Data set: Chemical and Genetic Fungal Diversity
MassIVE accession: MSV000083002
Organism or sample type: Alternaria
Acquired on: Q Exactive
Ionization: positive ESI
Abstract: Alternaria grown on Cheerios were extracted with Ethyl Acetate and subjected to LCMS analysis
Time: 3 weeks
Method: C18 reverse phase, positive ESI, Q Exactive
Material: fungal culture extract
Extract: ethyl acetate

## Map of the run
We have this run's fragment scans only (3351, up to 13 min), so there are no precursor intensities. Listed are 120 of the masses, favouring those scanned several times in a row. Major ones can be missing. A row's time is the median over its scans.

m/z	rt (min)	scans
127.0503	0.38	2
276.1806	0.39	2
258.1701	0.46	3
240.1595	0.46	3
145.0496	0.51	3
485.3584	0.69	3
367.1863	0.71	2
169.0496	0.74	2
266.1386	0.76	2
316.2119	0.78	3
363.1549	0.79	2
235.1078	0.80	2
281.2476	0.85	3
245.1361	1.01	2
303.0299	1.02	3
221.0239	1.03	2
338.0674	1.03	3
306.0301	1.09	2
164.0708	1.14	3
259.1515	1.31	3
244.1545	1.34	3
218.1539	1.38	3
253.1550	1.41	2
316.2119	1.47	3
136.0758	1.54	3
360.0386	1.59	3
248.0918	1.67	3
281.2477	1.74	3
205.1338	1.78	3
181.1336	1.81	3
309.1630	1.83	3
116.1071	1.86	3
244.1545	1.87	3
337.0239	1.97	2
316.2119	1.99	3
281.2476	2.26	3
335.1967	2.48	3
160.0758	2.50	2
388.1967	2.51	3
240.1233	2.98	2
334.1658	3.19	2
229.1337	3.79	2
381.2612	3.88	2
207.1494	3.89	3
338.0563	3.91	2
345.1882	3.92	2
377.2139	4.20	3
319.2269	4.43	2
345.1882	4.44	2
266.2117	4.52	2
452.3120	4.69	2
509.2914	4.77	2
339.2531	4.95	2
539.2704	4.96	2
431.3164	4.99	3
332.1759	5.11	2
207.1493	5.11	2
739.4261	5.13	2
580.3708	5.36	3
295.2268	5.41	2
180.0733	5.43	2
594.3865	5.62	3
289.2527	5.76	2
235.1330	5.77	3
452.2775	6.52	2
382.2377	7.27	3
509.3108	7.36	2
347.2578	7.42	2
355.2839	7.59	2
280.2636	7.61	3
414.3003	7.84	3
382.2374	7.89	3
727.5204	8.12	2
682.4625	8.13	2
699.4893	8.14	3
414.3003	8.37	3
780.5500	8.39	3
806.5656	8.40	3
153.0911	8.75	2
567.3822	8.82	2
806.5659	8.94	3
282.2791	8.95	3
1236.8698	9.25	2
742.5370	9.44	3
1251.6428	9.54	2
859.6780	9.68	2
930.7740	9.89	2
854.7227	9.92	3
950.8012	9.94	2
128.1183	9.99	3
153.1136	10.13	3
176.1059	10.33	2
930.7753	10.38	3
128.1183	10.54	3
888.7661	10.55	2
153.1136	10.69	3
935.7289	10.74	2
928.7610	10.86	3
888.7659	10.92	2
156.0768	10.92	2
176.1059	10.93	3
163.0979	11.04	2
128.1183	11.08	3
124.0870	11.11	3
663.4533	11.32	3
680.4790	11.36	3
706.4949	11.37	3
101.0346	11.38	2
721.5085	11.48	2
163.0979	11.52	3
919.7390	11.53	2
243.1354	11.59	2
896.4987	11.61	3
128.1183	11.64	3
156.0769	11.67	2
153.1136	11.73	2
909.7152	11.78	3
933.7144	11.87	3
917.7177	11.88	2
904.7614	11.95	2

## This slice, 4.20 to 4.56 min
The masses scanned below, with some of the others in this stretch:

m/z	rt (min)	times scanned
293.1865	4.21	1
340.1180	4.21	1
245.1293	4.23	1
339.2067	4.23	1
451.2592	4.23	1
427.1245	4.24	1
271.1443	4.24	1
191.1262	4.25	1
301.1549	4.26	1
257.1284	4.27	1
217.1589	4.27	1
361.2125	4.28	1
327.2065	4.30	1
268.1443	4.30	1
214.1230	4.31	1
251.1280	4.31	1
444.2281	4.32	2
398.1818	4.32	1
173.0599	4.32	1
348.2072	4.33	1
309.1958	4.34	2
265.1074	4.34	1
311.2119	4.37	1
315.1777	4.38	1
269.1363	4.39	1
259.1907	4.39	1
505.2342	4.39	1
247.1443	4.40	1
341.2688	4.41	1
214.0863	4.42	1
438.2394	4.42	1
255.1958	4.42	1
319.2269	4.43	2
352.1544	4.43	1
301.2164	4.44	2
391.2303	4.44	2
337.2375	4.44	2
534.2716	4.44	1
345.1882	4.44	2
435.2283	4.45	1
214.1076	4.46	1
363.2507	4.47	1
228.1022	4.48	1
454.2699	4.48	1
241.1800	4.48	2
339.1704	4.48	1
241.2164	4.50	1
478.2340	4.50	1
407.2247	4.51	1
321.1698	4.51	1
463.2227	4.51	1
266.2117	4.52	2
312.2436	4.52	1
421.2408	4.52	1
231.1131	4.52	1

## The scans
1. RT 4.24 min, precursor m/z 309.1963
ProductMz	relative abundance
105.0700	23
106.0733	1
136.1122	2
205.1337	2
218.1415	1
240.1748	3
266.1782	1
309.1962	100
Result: Composition C20H25N2O+; not identified further. Confidence 0.99.
Peak assignments: 309.1962 = C20H25N2O+ precursor; 240.1748 = C17H22N+ (loss of C3H3NO); 205.1337 = C12H17N2O+; 136.1122 = C9H14N+; 105.0700 = C8H9+

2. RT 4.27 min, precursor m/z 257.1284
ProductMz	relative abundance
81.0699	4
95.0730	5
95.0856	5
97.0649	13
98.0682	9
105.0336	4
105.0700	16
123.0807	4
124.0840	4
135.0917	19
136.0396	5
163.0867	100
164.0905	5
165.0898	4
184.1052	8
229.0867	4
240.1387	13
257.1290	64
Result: Composition C15H17N2O2+; not identified further. Confidence 1.00.
Peak assignments: 257.1290 = C15H17N2O2+ precursor; 163.0867 = C9H11N2O+ (loss of C6H6O); 136.0396 = C7H6NO2+; 135.0917 = C8H11N2+; 123.0807 = C8H11O+; 105.0700 = C8H9+; 97.0649 = C6H9O+; 95.0856 = C7H11+

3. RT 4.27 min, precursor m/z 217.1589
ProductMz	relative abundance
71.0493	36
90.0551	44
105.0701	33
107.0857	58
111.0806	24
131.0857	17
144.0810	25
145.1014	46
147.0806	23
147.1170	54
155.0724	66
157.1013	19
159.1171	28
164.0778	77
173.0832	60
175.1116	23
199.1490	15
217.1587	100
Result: Composition C15H21O+; not identified further. Confidence 1.00.
Peak assignments: 217.1587 = C15H21O+ precursor; 199.1490 = C15H19+ (loss of H2O); 175.1116 = C12H15O+ (loss of C3H6); 159.1171 = C12H15+ (loss of C3H6O); 157.1013 = C12H13+ (loss of C3H8O); 147.1170 = C11H15+ (loss of C4H6O); 147.0806 = C10H11O+ (loss of C5H10); 145.1014 = C11H13+ (loss of C4H8O); 131.0857 = C10H11+ (loss of C5H10O); 111.0806 = C7H11O+; 107.0857 = C8H11+; 105.0701 = C8H9+; 71.0493 = C4H7O+

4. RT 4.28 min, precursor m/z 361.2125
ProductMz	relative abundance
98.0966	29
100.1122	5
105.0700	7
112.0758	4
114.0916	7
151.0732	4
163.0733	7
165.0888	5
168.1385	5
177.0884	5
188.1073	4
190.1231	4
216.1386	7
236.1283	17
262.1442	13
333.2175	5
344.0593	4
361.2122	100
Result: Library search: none. Formula candidates: C20H29N2O4+ 0.35. Losses from the precursor: CO to 333.2175. Small ions: 168.1385 C10H18NO+, 114.0916 C6H12NO+, 112.0758 C6H10NO+, 105.0700 C8H9+, 100.1122 C6H14N+, 98.0966 C6H12N+.

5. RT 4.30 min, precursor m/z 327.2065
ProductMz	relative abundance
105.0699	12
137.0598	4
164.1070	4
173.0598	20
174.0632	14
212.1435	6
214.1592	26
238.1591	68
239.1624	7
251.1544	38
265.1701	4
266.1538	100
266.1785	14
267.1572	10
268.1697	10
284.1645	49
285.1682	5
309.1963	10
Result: Ion C20H27N2O2+, likely [M+H]+ of C20H26N2O2; structure open. Confidence 0.82.
Peak assignments: 309.1963 = C20H25N2O+ (loss of H2O); 284.1645 = C18H22NO2+ (loss of C2H5N); 268.1697 = C18H22NO+ (loss of C2H5NO); 266.1785 = C18H22N2+•; 266.1538 = C18H20NO+ (loss of C2H7NO); 251.1544 = C17H19N2+ (loss of C3H8O2); 238.1591 = C17H20N+ (loss of C3H7NO2); 214.1592 = C15H20N+; 212.1435 = C15H18N+; 173.0598 = C11H9O2+; 164.1070 = C10H14NO+; 105.0699 = C8H9+

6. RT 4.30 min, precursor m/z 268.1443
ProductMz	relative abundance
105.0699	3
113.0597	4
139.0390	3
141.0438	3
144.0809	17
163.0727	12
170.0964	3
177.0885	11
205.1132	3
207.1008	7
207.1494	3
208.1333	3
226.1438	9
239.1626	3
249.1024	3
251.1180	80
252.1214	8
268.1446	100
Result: Ion C16H18N3O+, likely [M+H]+ of C16H17N3O; structure open. Confidence 0.84.
Peak assignments: 268.1446 = C16H18N3O+ precursor; 251.1180 = C16H15N2O+ (loss of NH3); 144.0809 = C10H10N+; 105.0699 = C8H9+

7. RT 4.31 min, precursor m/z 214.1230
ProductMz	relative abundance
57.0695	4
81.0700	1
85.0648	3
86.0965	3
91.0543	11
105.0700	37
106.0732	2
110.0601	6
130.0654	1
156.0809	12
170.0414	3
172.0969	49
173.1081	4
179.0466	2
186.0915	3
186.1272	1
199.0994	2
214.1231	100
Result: Ion formula probably C14H16NO+. Confidence 0.71.
Peak assignments: 214.1231 = C14H16NO+ precursor; 186.0915 = C12H12NO+ (loss of C2H4); 156.0809 = C11H10N+ (loss of C3H6O); 110.0601 = C6H8NO+; 105.0700 = C8H9+; 91.0543 = C7H7+; 85.0648 = C5H9O+; 57.0695 = C4H9+

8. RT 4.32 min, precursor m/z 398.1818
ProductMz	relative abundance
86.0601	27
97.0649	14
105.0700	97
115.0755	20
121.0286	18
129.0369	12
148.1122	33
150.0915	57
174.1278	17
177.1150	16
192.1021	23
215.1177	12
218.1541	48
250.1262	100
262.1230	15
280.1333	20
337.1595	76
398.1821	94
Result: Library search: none. No formula scored well. Small ions: 174.1278 C12H16N+, 150.0915 C9H12NO+, 148.1122 C10H14N+, 115.0755 C6H11O2+, 105.0700 C8H9+, 97.0649 C6H9O+, 86.0601 C4H8NO+.

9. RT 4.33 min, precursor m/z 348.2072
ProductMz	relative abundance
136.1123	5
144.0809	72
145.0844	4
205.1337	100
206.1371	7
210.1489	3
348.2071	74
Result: Ion C22H26N3O+, likely [M+H]+ of C22H25N3O; structure open. Confidence 0.80.
Peak assignments: 348.2071 = C22H26N3O+ precursor; 205.1337 = C12H17N2O+; 144.0809 = C10H10N+; 136.1123 = C9H14N+

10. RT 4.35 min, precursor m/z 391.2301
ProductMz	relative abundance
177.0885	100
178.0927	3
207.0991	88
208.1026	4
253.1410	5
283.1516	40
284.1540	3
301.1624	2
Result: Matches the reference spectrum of Hexa(methoxymethyl)melamine. Formula C15H30N6O6, ion [M+H]+, structure COCN(COC)c1nc(N(COC)COC)nc(N(COC)COC)n1. Class: Organic nitrogen compounds > Organonitrogen compounds.
Peak assignments: 301.1624 = C11H21N6O4+ (loss of C4H10O2); 207.0991 = C8H11N6O+; 177.0885 = C7H9N6+

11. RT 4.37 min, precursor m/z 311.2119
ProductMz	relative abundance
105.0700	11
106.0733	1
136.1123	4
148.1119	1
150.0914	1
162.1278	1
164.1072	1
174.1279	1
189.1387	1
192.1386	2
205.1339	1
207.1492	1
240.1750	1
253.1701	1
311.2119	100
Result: Composition C20H27N2O+; not identified further. Confidence 0.99.
Peak assignments: 311.2119 = C20H27N2O+ precursor; 253.1701 = C17H21N2+ (loss of C3H6O); 240.1750 = C17H22N+ (loss of C3H5NO); 207.1492 = C12H19N2O+; 205.1339 = C12H17N2O+; 192.1386 = C12H18NO+; 189.1387 = C12H17N2+; 174.1279 = C12H16N+; 164.1072 = C10H14NO+; 162.1278 = C11H16N+; 150.0914 = C9H12NO+; 148.1119 = C10H14N+; 136.1123 = C9H14N+; 105.0700 = C8H9+

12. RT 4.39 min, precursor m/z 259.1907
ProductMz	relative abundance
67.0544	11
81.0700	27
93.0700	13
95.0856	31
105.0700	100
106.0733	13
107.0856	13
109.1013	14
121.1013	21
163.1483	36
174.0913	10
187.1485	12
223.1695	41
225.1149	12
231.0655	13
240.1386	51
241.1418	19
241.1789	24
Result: Ion C14H27O4+, likely [M+H]+ of C14H26O4; structure open. Confidence 0.92.
Ranked candidates for C14H26O4 [M+H]+: Tetradecanedioic acid, O=C(O)CCCCCCCCCCCCC(=O)O, p=0.17; 4-hydroxy-6-[(6R)-6-hydroxynonyl]oxan-2-one, CCCC(O)CCCCCC1CC(O)CC(=O)O1, p=0.05; other, p=0.78
Peak assignments: 223.1695 = C14H23O2+ (loss of 2 H2O); 187.1485 = C14H19+; 163.1483 = C12H19+; 121.1013 = C9H13+; 109.1013 = C8H13+; 107.0856 = C8H11+; 105.0700 = C8H9+; 95.0856 = C7H11+; 93.0700 = C7H9+; 81.0700 = C6H9+; 67.0544 = C5H7+

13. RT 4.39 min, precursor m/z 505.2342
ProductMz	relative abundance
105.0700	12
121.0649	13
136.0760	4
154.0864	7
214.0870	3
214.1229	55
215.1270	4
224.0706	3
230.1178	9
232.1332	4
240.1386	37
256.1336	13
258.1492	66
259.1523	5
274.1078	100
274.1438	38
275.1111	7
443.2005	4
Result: Ion formula probably C29H33N2O6+. This scan alone may not settle the call. Confidence 0.66.
Peak assignments: 274.1438 = C16H20NO3+; 274.1078 = C15H16NO4+; 258.1492 = C16H20NO2+; 256.1336 = C16H18NO2+; 240.1386 = C16H18NO+; 232.1332 = C14H18NO2+; 230.1178 = C14H16NO2+; 214.1229 = C14H16NO+; 154.0864 = C8H12NO2+; 121.0649 = C8H9O+; 105.0700 = C8H9+

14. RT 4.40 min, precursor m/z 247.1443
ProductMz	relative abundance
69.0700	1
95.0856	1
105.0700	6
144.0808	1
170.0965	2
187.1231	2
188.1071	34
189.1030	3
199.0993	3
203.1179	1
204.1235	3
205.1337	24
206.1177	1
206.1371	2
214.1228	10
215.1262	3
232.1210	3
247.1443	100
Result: Composition C14H19N2O2+; not identified further. Confidence 0.99.
Peak assignments: 247.1443 = C14H19N2O2+ precursor; 205.1337 = C12H17N2O+ (loss of C2H2O); 189.1030 = C11H13N2O+ (loss of C3H6O); 188.1071 = C12H14NO+ (loss of C2H5NO); 187.1231 = C12H15N2+ (loss of C2H4O2); 170.0965 = C12H12N+ (loss of C2H7NO2); 105.0700 = C8H9+

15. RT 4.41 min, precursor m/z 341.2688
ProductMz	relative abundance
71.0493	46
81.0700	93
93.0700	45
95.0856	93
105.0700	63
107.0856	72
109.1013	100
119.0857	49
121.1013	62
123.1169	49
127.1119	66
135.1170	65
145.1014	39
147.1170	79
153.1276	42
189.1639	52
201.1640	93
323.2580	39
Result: Composition C20H37O4+; not identified further. Confidence 1.00.
Peak assignments: 323.2580 = C20H35O3+ (loss of H2O); 153.1276 = C10H17O+; 147.1170 = C11H15+; 145.1014 = C11H13+; 135.1170 = C10H15+; 127.1119 = C8H15O+; 123.1169 = C9H15+; 121.1013 = C9H13+; 119.0857 = C9H11+; 109.1013 = C8H13+; 107.0856 = C8H11+; 105.0700 = C8H9+; 95.0856 = C7H11+; 93.0700 = C7H9+; 81.0700 = C6H9+; 71.0493 = C4H7O+

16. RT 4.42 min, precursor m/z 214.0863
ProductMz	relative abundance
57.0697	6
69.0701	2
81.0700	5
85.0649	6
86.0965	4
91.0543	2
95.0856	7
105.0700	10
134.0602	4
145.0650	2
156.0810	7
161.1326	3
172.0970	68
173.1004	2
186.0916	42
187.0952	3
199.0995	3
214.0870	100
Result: Composition C13H12NO2+; not identified further. This ion alone may not settle the call.

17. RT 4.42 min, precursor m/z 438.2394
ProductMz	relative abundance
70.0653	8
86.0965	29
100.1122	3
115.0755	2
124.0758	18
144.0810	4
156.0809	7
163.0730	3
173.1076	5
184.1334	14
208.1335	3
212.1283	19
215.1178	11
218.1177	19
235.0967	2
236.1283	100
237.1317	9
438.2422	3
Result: Ion formula probably C25H32N3O4+. Confidence 0.52.
Peak assignments: 438.2422 = C25H32N3O4+ precursor; 236.1283 = C13H18NO3+; 218.1177 = C13H16NO2+; 215.1178 = C13H15N2O+; 212.1283 = C11H18NO3+; 184.1334 = C10H18NO2+; 173.1076 = C11H13N2+; 156.0809 = C11H10N+; 124.0758 = C7H10NO+; 86.0965 = C5H12N+; 70.0653 = C4H8N+

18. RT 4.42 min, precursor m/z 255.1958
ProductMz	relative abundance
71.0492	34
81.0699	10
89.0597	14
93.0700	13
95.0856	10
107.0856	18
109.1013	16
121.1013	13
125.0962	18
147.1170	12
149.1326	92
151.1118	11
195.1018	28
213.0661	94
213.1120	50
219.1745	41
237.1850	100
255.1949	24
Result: Composition C15H27O3+; not identified further. Confidence 0.98.
Peak assignments: 255.1949 = C15H27O3+ precursor; 237.1850 = C15H25O2+ (loss of H2O); 219.1745 = C15H23O+ (loss of 2 H2O); 151.1118 = C10H15O+; 149.1326 = C11H17+; 125.0962 = C8H13O+; 121.1013 = C9H13+; 109.1013 = C8H13+; 107.0856 = C8H11+; 95.0856 = C7H11+; 93.0700 = C7H9+; 81.0699 = C6H9+; 71.0492 = C4H7O+

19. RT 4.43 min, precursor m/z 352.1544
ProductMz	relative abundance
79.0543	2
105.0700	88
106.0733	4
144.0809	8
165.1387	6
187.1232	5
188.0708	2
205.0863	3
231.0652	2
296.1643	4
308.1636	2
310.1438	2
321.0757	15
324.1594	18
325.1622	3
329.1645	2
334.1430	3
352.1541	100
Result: Ion formula probably C21H22NO4+. Confidence 0.86.
Peak assignments: 352.1541 = C21H22NO4+ precursor; 324.1594 = C20H22NO3+ (loss of CO); 296.1643 = C19H22NO2+ (loss of C2O2); 144.0809 = C10H10N+; 105.0700 = C8H9+

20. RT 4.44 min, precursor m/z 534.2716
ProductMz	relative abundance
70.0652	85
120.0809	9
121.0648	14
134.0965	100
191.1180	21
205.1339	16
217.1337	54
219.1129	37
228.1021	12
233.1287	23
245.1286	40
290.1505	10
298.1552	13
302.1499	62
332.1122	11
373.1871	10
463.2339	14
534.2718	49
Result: Ion C29H36N5O5+, likely [M+H]+ of C29H35N5O5; structure open. Confidence 0.98. Likely class: Carboxylic acids and derivatives.
Ranked candidates for C29H35N5O5 [M+H]+: CC1NC(=O)C(Cc2ccccc2)N(C)C(=O)CNC(=O)C(Cc2ccccc2)NC(=O)C2CCCN2C1=O (in silico), p=0.20; other, p=0.80
Peak assignments: 534.2718 = C29H36N5O5+ precursor; 463.2339 = C26H31N4O4+ (loss of C3H5NO); 373.1871 = C19H25N4O4+; 332.1122 = C15H16N4O5+•; 302.1499 = C16H20N3O3+; 298.1552 = C17H20N3O2+; 290.1505 = C15H20N3O3+; 245.1286 = C14H17N2O2+; 233.1287 = C13H17N2O2+; 228.1021 = C14H14NO2+; 219.1129 = C12H15N2O2+; 217.1337 = C13H17N2O+; 205.1339 = C12H17N2O+; 191.1180 = C11H15N2O+; 134.0965 = C9H12N+; 121.0648 = C8H9O+; 120.0809 = C8H10N+; 70.0652 = C4H8N+

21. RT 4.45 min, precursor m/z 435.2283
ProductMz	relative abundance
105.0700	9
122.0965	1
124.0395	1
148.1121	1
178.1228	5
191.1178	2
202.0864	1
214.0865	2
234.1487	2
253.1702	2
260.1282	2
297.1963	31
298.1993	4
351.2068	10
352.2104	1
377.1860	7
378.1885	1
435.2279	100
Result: Ion C26H31N2O4+, likely [M+H]+ of C26H30N2O4; structure open. Confidence 0.93.
Peak assignments: 435.2279 = C26H31N2O4+ precursor; 377.1860 = C23H25N2O3+ (loss of C3H6O); 351.2068 = C22H27N2O2+ (loss of C4H4O2); 297.1963 = C19H25N2O+; 260.1282 = C15H18NO3+; 253.1702 = C17H21N2+; 234.1487 = C14H20NO2+; 214.0865 = C13H12NO2+; 191.1178 = C11H15N2O+; 178.1228 = C11H16NO+; 148.1121 = C10H14N+; 122.0965 = C8H12N+; 105.0700 = C8H9+

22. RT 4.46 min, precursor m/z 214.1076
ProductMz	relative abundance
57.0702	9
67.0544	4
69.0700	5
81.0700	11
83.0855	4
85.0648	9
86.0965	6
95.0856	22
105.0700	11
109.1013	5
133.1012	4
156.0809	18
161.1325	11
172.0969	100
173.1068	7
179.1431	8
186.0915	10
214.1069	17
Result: Ion C10H16NO4+, likely [M+H]+ of C10H15NO4; structure open. Confidence 0.94.
Peak assignments: 214.1069 = C10H16NO4+ precursor; 172.0969 = C8H14NO3+ (loss of C2H2O); 109.1013 = C8H13+; 105.0700 = C8H9+; 95.0856 = C7H11+; 86.0965 = C5H12N+; 85.0648 = C5H9O+; 83.0855 = C6H11+; 81.0700 = C6H9+; 69.0700 = C5H9+; 57.0702 = C4H9+

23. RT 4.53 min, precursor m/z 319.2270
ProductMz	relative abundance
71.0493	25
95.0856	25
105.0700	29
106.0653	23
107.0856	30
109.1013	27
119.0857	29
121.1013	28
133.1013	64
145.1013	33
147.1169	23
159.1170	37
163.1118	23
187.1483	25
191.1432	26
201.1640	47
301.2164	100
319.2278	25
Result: Composition C20H31O3+; not identified further. Confidence 1.00.
Peak assignments: 319.2278 = C20H31O3+ precursor; 301.2164 = C20H29O2+ (loss of H2O); 201.1640 = C15H21+; 191.1432 = C13H19O+; 187.1483 = C14H19+; 163.1118 = C11H15O+; 159.1170 = C12H15+; 147.1169 = C11H15+; 145.1013 = C11H13+; 133.1013 = C10H13+; 121.1013 = C9H13+; 119.0857 = C9H11+; 109.1013 = C8H13+; 107.0856 = C8H11+; 105.0700 = C8H9+; 95.0856 = C7H11+; 71.0493 = C4H7O+

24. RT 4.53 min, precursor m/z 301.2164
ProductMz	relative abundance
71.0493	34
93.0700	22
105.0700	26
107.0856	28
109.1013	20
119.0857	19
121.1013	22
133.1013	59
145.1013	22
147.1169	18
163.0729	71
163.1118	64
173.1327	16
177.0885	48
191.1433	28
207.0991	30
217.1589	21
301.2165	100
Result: Composition C20H29O2+; not identified further. Confidence 0.95.
Peak assignments: 301.2165 = C20H29O2+ precursor; 217.1589 = C15H21O+ (loss of C5H8O); 191.1433 = C13H19O+; 173.1327 = C13H17+; 163.1118 = C11H15O+; 147.1169 = C11H15+; 145.1013 = C11H13+; 133.1013 = C10H13+; 121.1013 = C9H13+; 119.0857 = C9H11+; 109.1013 = C8H13+; 107.0856 = C8H11+; 105.0700 = C8H9+; 93.0700 = C7H9+; 71.0493 = C4H7O+

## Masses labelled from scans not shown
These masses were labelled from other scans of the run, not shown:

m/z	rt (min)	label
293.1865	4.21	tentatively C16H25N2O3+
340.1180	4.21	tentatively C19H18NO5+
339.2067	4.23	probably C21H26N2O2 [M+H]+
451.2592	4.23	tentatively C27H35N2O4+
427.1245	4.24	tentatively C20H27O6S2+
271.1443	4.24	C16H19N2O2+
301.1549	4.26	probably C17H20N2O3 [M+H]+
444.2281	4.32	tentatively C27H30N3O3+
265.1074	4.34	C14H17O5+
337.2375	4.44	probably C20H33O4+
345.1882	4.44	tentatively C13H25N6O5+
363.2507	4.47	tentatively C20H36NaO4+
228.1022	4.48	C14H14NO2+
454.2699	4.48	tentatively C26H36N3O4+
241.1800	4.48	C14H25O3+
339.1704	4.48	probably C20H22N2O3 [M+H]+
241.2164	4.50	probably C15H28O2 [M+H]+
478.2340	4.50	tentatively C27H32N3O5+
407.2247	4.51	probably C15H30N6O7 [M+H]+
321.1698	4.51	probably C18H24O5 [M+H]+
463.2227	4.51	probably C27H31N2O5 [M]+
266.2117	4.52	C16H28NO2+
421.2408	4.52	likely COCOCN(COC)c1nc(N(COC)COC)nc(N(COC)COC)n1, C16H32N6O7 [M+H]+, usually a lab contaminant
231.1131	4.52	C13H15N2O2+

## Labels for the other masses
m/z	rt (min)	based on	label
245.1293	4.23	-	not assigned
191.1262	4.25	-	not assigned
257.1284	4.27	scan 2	C15H17N2O2+
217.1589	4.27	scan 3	C15H21O+
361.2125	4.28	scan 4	not assigned
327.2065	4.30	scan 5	probably C20H26N2O2 [M+H]+
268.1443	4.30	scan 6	probably C16H17N3O [M+H]+
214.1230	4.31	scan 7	tentatively C14H16NO+
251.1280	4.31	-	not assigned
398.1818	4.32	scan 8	not assigned
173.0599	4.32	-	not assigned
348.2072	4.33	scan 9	probably C22H25N3O [M+H]+
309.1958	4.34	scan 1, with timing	probably [M+H-H2O]+ of the molecule that gives 327.2065 (C20H26N2O2)
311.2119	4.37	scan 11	C20H27N2O+
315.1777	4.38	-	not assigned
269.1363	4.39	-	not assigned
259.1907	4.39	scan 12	probably C14H26O4 [M+H]+
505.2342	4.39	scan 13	tentatively C29H33N2O6+
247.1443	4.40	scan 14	C14H19N2O2+
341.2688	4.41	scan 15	C20H37O4+
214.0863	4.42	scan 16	probably C13H12NO2+
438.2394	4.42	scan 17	tentatively C25H32N3O4+
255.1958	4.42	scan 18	C15H27O3+
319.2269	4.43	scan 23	C20H31O3+
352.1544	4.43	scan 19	tentatively C21H22NO4+
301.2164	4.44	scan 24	C20H29O2+
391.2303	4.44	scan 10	putatively Hexa(methoxymethyl)melamine, C15H30N6O6 [M+H]+, usually a lab contaminant
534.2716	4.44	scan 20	probably C29H35N5O5 [M+H]+
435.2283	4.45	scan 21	probably C26H30N2O4 [M+H]+
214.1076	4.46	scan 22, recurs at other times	probably C10H15NO4 [M+H]+ (perhaps background, or a peak's tail)
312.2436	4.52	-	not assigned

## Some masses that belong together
- At 4.30 min, 2 masses probably come from one molecule, C20H26N2O2: 327.2065 [M+H]+ and 309.1958 [M+H-H2O]+.